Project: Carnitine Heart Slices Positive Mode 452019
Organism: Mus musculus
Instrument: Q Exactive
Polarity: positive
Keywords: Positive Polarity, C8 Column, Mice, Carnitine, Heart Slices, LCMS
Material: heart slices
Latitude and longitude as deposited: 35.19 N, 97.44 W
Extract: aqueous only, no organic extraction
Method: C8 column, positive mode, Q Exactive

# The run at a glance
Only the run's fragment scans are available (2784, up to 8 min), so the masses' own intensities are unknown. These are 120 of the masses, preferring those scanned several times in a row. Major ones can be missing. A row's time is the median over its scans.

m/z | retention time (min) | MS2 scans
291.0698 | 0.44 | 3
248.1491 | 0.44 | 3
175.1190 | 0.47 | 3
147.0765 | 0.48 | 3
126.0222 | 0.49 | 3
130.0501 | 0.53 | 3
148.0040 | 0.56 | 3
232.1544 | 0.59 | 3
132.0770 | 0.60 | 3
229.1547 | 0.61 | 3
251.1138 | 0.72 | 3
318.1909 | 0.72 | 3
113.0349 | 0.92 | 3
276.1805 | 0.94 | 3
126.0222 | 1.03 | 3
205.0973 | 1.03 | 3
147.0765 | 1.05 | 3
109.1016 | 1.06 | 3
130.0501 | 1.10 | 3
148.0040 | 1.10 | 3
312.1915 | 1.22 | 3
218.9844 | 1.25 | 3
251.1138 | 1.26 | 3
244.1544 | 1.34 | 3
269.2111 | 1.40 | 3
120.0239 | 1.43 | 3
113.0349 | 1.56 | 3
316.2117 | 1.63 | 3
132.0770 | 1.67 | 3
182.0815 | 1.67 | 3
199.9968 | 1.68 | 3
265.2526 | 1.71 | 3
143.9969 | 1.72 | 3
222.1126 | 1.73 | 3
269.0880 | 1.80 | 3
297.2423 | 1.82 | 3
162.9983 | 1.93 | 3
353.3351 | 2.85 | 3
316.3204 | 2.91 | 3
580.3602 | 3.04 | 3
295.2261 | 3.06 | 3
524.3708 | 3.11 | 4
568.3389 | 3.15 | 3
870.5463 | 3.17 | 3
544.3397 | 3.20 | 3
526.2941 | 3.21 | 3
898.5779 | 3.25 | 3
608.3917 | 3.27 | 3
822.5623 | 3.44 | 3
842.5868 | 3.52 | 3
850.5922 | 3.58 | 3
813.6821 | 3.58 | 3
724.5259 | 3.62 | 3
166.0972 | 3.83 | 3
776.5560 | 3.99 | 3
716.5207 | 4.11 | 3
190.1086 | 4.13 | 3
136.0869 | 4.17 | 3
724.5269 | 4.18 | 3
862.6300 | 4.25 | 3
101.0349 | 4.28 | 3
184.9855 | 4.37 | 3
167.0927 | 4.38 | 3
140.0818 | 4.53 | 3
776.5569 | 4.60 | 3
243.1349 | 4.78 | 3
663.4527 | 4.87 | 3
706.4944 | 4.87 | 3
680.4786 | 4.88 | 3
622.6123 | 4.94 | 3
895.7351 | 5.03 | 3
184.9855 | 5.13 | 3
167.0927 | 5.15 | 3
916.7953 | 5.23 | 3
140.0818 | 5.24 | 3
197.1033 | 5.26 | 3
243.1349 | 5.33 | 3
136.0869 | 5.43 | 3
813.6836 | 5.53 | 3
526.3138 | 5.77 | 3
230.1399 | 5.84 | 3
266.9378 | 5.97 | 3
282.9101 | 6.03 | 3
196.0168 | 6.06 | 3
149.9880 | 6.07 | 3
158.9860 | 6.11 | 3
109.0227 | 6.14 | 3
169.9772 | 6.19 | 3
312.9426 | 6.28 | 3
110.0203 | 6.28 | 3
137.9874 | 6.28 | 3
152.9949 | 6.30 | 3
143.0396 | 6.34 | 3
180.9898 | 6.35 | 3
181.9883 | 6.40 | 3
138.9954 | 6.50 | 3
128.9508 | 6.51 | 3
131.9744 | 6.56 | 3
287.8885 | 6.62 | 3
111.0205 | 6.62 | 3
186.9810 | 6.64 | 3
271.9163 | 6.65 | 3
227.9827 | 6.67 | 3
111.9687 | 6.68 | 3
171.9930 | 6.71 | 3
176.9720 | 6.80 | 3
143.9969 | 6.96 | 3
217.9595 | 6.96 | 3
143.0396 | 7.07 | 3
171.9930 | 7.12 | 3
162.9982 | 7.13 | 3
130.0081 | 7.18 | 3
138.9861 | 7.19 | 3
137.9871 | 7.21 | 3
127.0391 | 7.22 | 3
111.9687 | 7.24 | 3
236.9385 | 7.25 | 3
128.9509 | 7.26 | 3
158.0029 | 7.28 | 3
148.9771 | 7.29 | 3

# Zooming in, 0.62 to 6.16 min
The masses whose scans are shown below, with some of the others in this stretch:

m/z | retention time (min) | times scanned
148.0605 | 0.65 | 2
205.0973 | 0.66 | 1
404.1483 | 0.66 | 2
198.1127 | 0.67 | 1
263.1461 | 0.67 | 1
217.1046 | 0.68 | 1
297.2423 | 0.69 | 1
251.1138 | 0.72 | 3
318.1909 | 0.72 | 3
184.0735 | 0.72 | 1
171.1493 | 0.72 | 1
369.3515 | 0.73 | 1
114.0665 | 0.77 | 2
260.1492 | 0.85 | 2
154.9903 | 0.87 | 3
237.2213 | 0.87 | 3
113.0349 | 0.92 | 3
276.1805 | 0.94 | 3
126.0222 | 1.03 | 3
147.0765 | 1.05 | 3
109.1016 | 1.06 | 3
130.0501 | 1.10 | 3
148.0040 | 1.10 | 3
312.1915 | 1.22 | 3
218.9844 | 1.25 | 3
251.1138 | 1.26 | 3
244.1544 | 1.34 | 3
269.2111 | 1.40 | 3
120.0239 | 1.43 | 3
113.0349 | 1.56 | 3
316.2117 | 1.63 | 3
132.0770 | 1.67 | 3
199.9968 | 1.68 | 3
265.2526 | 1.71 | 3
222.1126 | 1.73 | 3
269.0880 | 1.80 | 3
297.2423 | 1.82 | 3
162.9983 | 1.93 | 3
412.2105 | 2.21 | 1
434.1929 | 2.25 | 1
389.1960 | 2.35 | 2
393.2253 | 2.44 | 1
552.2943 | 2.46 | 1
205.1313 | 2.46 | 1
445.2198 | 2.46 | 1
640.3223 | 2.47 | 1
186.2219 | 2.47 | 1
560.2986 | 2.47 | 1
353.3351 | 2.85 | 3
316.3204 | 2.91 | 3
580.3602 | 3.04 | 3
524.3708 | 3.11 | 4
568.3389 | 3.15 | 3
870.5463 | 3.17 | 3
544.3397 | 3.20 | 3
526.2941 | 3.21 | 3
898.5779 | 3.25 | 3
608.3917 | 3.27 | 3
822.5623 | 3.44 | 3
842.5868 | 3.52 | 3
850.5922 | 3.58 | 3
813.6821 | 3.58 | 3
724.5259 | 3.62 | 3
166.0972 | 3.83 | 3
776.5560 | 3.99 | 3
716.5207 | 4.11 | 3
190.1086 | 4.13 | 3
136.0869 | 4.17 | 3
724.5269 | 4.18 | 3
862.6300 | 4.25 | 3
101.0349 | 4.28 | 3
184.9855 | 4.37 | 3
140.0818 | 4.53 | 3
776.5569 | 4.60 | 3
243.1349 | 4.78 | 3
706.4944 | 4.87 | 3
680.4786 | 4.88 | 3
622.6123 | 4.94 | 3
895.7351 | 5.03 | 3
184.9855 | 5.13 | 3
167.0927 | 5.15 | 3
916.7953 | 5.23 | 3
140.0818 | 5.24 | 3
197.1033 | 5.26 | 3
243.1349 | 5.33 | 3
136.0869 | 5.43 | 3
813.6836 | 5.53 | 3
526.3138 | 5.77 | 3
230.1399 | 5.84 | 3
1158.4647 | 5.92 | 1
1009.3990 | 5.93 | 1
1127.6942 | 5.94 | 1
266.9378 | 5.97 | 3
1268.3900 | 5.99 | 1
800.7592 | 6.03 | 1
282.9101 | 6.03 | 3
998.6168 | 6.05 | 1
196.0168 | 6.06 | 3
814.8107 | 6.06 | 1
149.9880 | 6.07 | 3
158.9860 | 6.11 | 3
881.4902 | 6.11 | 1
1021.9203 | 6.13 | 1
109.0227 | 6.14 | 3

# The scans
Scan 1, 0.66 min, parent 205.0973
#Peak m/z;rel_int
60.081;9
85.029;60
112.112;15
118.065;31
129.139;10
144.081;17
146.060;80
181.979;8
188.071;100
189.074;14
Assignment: [M+H]+ of C11H12N2O2, probably Tryptophan, NC(Cc1c[nH]c2ccccc12)C(=O)O. Likely class: Indoles and derivatives.
Annotated peaks:
  85.029 = C4H5O2+
  118.065 = C8H8N+
  144.081 = C10H10N+
  146.060 = C9H8NO+
  188.071 = C11H10NO2+
Candidates for C11H12N2O2 [M+H]+, with the chance of each:
  Tryptophan, NC(Cc1c[nH]c2ccccc12)C(=O)O (82%)
  not listed (18%)

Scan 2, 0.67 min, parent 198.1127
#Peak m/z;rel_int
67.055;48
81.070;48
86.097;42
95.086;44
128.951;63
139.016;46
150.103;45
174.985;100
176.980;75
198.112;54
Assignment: Ion formula probably C10H16NO3+.
Annotated peaks:
  67.055 = C5H7+
  81.070 = C6H9+
  86.097 = C5H12N+
  95.086 = C7H11+
  198.112 = C10H16NO3+ (precursor)

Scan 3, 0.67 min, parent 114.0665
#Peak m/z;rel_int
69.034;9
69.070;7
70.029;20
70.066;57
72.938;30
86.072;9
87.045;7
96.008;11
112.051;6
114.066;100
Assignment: Ion formula probably C4H8N3O+.

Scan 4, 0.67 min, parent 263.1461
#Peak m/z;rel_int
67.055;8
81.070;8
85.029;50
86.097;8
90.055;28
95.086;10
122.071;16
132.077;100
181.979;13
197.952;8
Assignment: Ion formula probably C8H19N6O4+. This spectrum alone may not be enough to confirm it.
Annotated peaks:
  85.029 = C4H5O2+
  86.097 = C5H12N+
  90.055 = C3H8NO2+
  122.071 = C6H8N3+
  132.077 = C4H10N3O2+

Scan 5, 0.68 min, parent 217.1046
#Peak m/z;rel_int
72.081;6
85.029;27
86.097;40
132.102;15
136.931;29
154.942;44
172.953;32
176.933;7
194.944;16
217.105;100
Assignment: By mass alone: 86.097 C5H12N+. No confident formula. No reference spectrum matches.

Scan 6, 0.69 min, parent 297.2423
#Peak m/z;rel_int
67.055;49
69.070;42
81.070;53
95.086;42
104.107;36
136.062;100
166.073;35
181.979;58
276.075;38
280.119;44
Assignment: By mass alone: 104.107 C5H14NO+, 95.086 C7H11+, 81.070 C6H9+, 69.070 C5H9+, 67.055 C5H7+. No confident formula. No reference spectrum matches.

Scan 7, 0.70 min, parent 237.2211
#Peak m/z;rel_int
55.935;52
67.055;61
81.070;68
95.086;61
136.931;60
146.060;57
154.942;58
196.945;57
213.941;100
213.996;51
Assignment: By mass alone: 95.086 C7H11+, 81.070 C6H9+, 67.055 C5H7+. No confident formula. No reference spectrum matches.

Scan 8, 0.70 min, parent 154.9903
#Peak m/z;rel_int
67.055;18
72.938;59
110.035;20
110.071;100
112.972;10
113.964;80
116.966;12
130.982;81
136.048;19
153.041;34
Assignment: Likely iron adduct ion: FeC4H7N2O+. This scan alone may not settle the call.

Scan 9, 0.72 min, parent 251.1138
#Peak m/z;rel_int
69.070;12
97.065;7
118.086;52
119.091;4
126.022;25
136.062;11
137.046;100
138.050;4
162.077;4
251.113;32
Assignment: Ranked ion formulas (unconfirmed): C11H15N4O3+, score 0.63. Assuming C11H15N4O3+: fragment formulas: 137.046 C5H5N4O+, 118.086 C5H12NO2+, 97.065 C6H9O+, 69.070 C5H9+. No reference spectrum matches.

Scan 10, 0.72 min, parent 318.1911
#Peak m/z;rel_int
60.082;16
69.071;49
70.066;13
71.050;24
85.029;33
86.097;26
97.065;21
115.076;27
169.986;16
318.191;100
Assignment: CAR 8:1;O2, C15H27NO6, [M+H]+; acylcarnitine by its class-specific fragments. The places of the oxygens and of any double bond are not determined.
Annotated peaks:
  60.082 = C3H10N+
  69.071 = C5H9+
  70.066 = C4H8N+
  71.050 = C4H7O+
  85.029 = C4H5O2+
  86.097 = C5H12N+
  97.065 = C6H9O+
  115.076 = C6H11O2+
  318.191 = C15H28NO6+ (precursor)

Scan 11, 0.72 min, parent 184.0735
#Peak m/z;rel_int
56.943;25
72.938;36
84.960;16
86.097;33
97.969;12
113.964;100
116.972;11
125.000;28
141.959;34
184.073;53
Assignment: The ion is C5H15NO4P+. This scan alone may not settle the call. Much of the strong signal is not assigned to this ion.

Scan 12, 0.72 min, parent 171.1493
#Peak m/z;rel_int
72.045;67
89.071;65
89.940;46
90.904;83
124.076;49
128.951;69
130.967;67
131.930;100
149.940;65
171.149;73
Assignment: Ion formula probably C9H19N2O+. This spectrum alone may not be enough to confirm it.

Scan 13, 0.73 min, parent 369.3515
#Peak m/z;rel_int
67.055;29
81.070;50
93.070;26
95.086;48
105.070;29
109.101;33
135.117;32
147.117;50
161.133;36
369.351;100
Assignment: Level 4: C27H45+.
Annotated peaks:
  67.055 = C5H7+
  81.070 = C6H9+
  93.070 = C7H9+
  95.086 = C7H11+
  105.070 = C8H9+
  109.101 = C8H13+
  135.117 = C10H15+
  147.117 = C11H15+
  161.133 = C12H17+
  369.351 = C27H45+ (precursor)

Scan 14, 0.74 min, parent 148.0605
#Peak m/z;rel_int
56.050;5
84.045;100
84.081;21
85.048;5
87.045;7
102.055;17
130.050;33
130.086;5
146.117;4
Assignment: [M+H]+, C5H9NO4, NC(CCC(=O)O)C(=O)O, glutamic acid [level 2]. (Carboxylic acids and derivatives).
Annotated peaks:
  56.050 = C3H6N+
  84.045 = C4H6NO+
  102.055 = C4H8NO2+
  130.050 = C5H8NO3+

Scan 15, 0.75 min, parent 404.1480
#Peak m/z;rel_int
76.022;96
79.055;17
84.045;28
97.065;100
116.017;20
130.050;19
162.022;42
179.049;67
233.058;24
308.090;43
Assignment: Ion C16H26N3O7S+, likely [M+H]+ of C16H25N3O7S; structure open. Likely class: Carboxylic acids and derivatives.
Annotated peaks:
  76.022 = C2H6NS+
  79.055 = C6H7+
  84.045 = C4H6NO+
  97.065 = C6H9O+
  116.017 = C4H6NOS+
  130.050 = C5H8NO3+
  162.022 = C5H8NO3S+
  179.049 = C5H11N2O3S+

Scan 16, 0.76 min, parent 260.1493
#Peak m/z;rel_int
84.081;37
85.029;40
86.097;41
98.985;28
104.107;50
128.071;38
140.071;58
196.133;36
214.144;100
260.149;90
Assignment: [M+H]+ of CAR 5:1;O, C12H21NO5 (rule-based lipid annotation). The places of the oxygens and of any double bond are not determined.
Annotated peaks:
  84.081 = C5H10N+
  85.029 = C4H5O2+
  86.097 = C5H12N+
  104.107 = C5H14NO+
  128.071 = C6H10NO2+
  140.071 = C7H10NO2+
  196.133 = C11H18NO2+
  214.144 = C11H20NO3+
  260.149 = C12H22NO5+ (precursor)

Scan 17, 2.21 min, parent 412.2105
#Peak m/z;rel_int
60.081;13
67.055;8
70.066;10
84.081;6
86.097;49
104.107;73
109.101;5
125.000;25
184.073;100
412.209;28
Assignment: A weak lead: LPC 9:1;O, C17H34NO8P, [M+H]+.
Annotated peaks:
  60.081 = C3H10N+
  67.055 = C5H7+
  70.066 = C4H8N+
  84.081 = C5H10N+
  86.097 = C5H12N+
  104.107 = C5H14NO+
  109.101 = C8H13+
  125.000 = C2H6O4P+
  184.073 = C5H15NO4P+
  412.209 = C17H35NO8P+ (precursor)

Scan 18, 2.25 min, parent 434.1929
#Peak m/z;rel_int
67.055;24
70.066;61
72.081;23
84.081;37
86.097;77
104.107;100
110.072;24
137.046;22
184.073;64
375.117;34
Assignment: Elutes with scan 17, and the two masses fit one molecule, C17H34NO8P, as [M+H]+ there and [M+Na]+ here. Going by this scan only: By mass alone: 110.072 C5H8N3+, 104.107 C5H14NO+, 86.097 C5H12N+, 84.081 C5H10N+, 72.081 C4H10N+, 70.066 C4H8N+, 67.055 C5H7+. No confident formula. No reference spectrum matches.

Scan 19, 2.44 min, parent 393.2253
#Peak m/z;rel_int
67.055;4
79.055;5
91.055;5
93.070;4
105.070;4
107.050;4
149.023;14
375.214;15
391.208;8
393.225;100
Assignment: Ion formula probably C20H34NaO6+.
Annotated peaks:
  67.055 = C5H7+
  79.055 = C6H7+
  91.055 = C7H7+
  93.070 = C7H9+
  105.070 = C8H9+
  107.050 = C7H7O+
  149.023 = C8H5O3+
  375.214 = C20H32NaO5+
  393.225 = C20H34NaO6+ (precursor)

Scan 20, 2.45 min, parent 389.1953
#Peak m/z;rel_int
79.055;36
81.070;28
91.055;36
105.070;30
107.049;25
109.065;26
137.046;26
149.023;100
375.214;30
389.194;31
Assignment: The ion is C22H29O6+. This scan alone may not settle the call.
Annotated peaks:
  79.055 = C6H7+
  81.070 = C6H9+
  91.055 = C7H7+
  105.070 = C8H9+
  107.049 = C7H7O+
  109.065 = C7H9O+
  149.023 = C8H5O3+
  389.194 = C22H29O6+ (precursor)

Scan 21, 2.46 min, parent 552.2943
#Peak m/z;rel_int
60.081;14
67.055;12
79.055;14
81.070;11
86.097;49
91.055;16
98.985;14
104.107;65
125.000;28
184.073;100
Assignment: By mass alone: 104.107 C5H14NO+, 91.055 C7H7+, 86.097 C5H12N+, 81.070 C6H9+, 79.055 C6H7+, 67.055 C5H7+, 60.081 C3H10N+. No confident formula. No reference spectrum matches.

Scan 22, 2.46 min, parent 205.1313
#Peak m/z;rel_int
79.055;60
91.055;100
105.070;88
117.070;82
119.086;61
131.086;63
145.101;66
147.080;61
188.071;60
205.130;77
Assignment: By mass alone: 79.055 C6H7+. No confident formula. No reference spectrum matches.

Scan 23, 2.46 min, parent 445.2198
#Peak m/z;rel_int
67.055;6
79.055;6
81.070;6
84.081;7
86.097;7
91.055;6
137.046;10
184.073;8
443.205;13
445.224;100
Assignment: By mass alone: 91.055 C7H7+, 86.097 C5H12N+, 84.081 C5H10N+, 81.070 C6H9+, 79.055 C6H7+, 67.055 C5H7+. No confident formula. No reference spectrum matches.

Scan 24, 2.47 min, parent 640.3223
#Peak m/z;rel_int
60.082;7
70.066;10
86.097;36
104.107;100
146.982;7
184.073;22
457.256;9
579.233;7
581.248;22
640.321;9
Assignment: Ion formula probably C30H52NNaO10P+. Likely class: Glycerophospholipids. Another ion of the same compound would help confirm this.
Annotated peaks:
  60.082 = C3H10N+
  70.066 = C4H8N+
  86.097 = C5H12N+
  104.107 = C5H14NO+
  146.982 = C2H5NaO4P+
  581.248 = C27H43NaO10P+
  640.321 = C30H52NNaO10P+ (precursor)

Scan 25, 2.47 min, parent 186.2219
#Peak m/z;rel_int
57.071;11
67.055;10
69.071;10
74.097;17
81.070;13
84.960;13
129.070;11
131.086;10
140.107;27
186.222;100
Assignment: Ion formula probably C12H28N+. This scan alone may not settle the call.

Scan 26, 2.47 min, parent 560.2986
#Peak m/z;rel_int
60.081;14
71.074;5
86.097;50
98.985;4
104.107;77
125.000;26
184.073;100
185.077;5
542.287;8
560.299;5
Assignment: Ranked ion formulas (unconfirmed): C27H47NO9P+, score 0.85; C32H43NNaO6+, score 0.09. Top candidate: [M+H]+ of C27H46NO9P. Assuming C27H47NO9P+: peaks explained: 542.287 C27H45NO8P+, 184.073 C5H15NO4P+, 125.000 C2H6O4P+, 104.107 C5H14NO+, 98.985 H4O4P+, 86.097 C5H12N+, 60.081 C3H10N+. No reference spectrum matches.

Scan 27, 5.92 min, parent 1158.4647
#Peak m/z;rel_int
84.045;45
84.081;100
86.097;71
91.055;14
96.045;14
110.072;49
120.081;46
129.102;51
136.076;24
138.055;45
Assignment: By mass alone: 136.076 C8H10NO+, 120.081 C8H10N+, 110.072 C5H8N3+, 96.045 C5H6NO+, 91.055 C7H7+, 86.097 C5H12N+, 84.081 C5H10N+, 84.045 C4H6NO+. No confident formula. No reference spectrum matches.

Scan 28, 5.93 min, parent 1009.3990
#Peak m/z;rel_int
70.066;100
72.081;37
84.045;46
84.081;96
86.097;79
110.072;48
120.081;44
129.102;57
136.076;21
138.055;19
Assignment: By mass alone: 138.055 C7H8NO2+, 120.081 C8H10N+, 110.072 C5H8N3+, 86.097 C5H12N+, 84.081 C5H10N+, 84.045 C4H6NO+, 72.081 C4H10N+, 70.066 C4H8N+. No confident formula. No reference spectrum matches.

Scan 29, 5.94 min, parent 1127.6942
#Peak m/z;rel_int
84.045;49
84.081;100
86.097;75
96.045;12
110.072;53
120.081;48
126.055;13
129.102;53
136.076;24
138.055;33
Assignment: By mass alone: 120.081 C8H10N+, 110.072 C5H8N3+, 96.045 C5H6NO+, 86.097 C5H12N+, 84.081 C5H10N+, 84.045 C4H6NO+. No confident formula. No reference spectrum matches.

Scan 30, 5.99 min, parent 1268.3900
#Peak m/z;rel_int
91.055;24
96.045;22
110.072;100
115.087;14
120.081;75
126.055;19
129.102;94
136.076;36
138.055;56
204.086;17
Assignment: By mass alone: 120.081 C8H10N+, 115.087 C5H11N2O+, 110.072 C5H8N3+, 96.045 C5H6NO+, 91.055 C7H7+. No confident formula. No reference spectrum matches.

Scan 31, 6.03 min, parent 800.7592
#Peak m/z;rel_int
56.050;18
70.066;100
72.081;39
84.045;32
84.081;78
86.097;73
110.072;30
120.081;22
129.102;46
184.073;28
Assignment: By mass alone: 120.081 C8H10N+, 110.072 C5H8N3+, 86.097 C5H12N+, 84.081 C5H10N+, 84.045 C4H6NO+, 72.081 C4H10N+, 70.066 C4H8N+, 56.050 C3H6N+. No confident formula. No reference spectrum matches.

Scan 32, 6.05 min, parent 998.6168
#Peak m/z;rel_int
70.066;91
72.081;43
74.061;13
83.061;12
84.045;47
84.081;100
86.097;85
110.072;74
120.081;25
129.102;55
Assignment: By mass alone: 120.081 C8H10N+, 110.072 C5H8N3+, 86.097 C5H12N+, 84.081 C5H10N+, 84.045 C4H6NO+, 83.061 C4H7N2+, 74.061 C3H8NO+, 72.081 C4H10N+, 70.066 C4H8N+. No confident formula. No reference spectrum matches.

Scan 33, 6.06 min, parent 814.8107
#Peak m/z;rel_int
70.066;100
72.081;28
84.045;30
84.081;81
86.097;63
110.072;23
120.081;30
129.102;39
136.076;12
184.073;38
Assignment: By mass alone: 136.076 C8H10NO+, 120.081 C8H10N+, 110.072 C5H8N3+, 86.097 C5H12N+, 84.081 C5H10N+, 84.045 C4H6NO+, 72.081 C4H10N+, 70.066 C4H8N+. No confident formula. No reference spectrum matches.

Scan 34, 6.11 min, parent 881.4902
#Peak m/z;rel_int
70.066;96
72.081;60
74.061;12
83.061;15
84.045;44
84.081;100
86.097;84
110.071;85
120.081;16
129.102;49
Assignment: By mass alone: 120.081 C8H10N+, 110.071 C5H8N3+, 86.097 C5H12N+, 84.081 C5H10N+, 84.045 C4H6NO+, 83.061 C4H7N2+, 74.061 C3H8NO+, 72.081 C4H10N+, 70.066 C4H8N+. No confident formula. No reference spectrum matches.

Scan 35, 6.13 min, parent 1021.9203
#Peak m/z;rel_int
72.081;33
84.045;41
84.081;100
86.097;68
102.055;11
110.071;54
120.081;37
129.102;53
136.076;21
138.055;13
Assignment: By mass alone: 136.076 C8H10NO+, 120.081 C8H10N+, 110.071 C5H8N3+, 102.055 C4H8NO2+, 86.097 C5H12N+, 84.081 C5H10N+, 84.045 C4H6NO+, 72.081 C4H10N+. No confident formula. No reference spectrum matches.

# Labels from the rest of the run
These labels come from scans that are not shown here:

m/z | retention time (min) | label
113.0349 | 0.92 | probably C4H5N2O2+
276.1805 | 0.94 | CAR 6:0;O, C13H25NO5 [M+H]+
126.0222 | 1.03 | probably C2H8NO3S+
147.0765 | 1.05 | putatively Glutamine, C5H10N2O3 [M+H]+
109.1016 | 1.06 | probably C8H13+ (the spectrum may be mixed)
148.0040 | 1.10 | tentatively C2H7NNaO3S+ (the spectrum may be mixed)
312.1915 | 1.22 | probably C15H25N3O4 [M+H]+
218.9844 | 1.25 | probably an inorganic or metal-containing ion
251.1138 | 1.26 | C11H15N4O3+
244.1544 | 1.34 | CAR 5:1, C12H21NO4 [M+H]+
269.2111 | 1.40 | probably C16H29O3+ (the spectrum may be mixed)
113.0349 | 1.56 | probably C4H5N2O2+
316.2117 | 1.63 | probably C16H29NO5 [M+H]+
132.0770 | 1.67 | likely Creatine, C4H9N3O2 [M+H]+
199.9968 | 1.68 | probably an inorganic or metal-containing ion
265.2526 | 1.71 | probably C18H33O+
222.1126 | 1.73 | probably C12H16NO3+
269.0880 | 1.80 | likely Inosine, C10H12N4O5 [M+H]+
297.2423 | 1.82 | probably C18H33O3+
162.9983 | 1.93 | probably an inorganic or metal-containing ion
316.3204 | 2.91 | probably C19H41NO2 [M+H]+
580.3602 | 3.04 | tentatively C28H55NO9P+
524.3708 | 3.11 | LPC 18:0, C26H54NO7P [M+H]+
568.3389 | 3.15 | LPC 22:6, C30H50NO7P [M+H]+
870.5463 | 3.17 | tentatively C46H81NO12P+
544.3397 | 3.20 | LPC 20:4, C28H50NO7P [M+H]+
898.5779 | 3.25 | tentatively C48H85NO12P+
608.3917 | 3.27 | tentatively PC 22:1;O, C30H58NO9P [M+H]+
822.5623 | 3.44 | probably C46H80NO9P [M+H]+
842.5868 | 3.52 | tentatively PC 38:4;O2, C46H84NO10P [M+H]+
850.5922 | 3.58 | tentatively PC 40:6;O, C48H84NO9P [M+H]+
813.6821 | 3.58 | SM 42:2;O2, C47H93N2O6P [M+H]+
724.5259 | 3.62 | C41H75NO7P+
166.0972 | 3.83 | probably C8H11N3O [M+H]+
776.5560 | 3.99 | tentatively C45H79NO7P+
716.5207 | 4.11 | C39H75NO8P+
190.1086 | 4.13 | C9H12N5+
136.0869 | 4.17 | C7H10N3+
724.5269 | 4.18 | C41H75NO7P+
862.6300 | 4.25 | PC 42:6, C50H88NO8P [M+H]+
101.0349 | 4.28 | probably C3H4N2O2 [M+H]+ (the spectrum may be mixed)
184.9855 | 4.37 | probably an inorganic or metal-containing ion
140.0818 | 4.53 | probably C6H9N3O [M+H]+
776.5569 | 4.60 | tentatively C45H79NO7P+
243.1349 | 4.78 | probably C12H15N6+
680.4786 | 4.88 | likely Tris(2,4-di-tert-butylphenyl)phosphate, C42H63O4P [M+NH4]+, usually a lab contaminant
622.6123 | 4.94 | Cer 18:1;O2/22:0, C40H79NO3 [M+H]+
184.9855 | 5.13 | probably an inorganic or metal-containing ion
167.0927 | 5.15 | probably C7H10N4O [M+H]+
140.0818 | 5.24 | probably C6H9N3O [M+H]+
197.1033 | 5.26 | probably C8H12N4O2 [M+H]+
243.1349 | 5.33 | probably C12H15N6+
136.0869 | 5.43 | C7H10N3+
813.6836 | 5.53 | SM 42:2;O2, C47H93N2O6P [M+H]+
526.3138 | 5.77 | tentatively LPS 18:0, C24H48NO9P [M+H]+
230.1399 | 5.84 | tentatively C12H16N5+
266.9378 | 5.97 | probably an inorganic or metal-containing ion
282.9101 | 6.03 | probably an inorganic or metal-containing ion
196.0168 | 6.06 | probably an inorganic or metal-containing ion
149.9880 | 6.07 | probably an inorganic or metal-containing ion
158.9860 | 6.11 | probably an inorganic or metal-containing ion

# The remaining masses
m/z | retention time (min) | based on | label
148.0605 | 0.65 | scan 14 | putatively glutamic acid, C5H9NO4 [M+H]+
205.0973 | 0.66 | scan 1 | likely Tryptophan, C11H12N2O2 [M+H]+
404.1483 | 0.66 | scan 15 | probably C16H25N3O7S [M+H]+
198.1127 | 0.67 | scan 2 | tentatively C10H16NO3+
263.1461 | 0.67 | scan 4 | tentatively C8H19N6O4+
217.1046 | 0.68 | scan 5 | unknown
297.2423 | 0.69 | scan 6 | unknown
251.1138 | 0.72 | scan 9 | unknown
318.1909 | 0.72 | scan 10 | CAR 8:1;O2, C15H27NO6 [M+H]+
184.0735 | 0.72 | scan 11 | probably C5H15NO4P+ (the spectrum may be mixed)
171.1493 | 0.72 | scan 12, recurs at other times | tentatively C9H19N2O+ (perhaps background, or a peak's tail)
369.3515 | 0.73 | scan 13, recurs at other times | C27H45+ (perhaps background, or a peak's tail)
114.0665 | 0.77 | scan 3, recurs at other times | tentatively C4H8N3O+ (perhaps background, or a peak's tail)
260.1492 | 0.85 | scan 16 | CAR 5:1;O, C12H21NO5 [M+H]+
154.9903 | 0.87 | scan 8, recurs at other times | probably an iron adduct ion (perhaps background, or a peak's tail)
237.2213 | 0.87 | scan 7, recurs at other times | unknown (perhaps background, or a peak's tail)
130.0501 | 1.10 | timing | probably [M+H-NH3]+ of the molecule that gives 147.0765 (putatively Glutamine)
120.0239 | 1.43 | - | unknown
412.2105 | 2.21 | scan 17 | tentatively LPC 9:1;O, C17H34NO8P [M+H]+
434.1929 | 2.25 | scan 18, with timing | probably [M+Na]+ of the molecule that gives 412.2105 (tentatively LPC 9:1;O)
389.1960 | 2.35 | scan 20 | probably C22H29O6+
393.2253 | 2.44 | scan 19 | tentatively C20H34NaO6+
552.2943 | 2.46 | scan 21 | unknown
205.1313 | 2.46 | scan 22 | unknown
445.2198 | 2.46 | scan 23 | unknown
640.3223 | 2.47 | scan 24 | tentatively C30H52NNaO10P+
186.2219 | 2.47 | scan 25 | tentatively C12H28N+
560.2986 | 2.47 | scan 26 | unknown
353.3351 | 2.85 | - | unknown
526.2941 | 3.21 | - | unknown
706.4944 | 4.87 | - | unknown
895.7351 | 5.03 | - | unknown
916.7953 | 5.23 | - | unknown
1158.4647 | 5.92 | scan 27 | unknown
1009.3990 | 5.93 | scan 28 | unknown
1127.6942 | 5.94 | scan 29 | unknown
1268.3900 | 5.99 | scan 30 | unknown
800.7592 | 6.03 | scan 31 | unknown
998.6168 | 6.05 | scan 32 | unknown
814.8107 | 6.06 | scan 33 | unknown
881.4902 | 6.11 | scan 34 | unknown
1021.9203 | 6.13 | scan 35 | unknown
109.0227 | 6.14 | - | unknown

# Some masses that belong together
- At 1.05 min, 2 masses probably come from one molecule, putatively Glutamine (C5H10N2O3): 147.0765 [M+H]+ and 130.0501 [M+H-NH3]+.
- At 2.21 min, 2 masses probably come from one molecule, tentatively LPC 9:1;O (C17H34NO8P): 412.2105 [M+H]+ and 434.1929 [M+Na]+.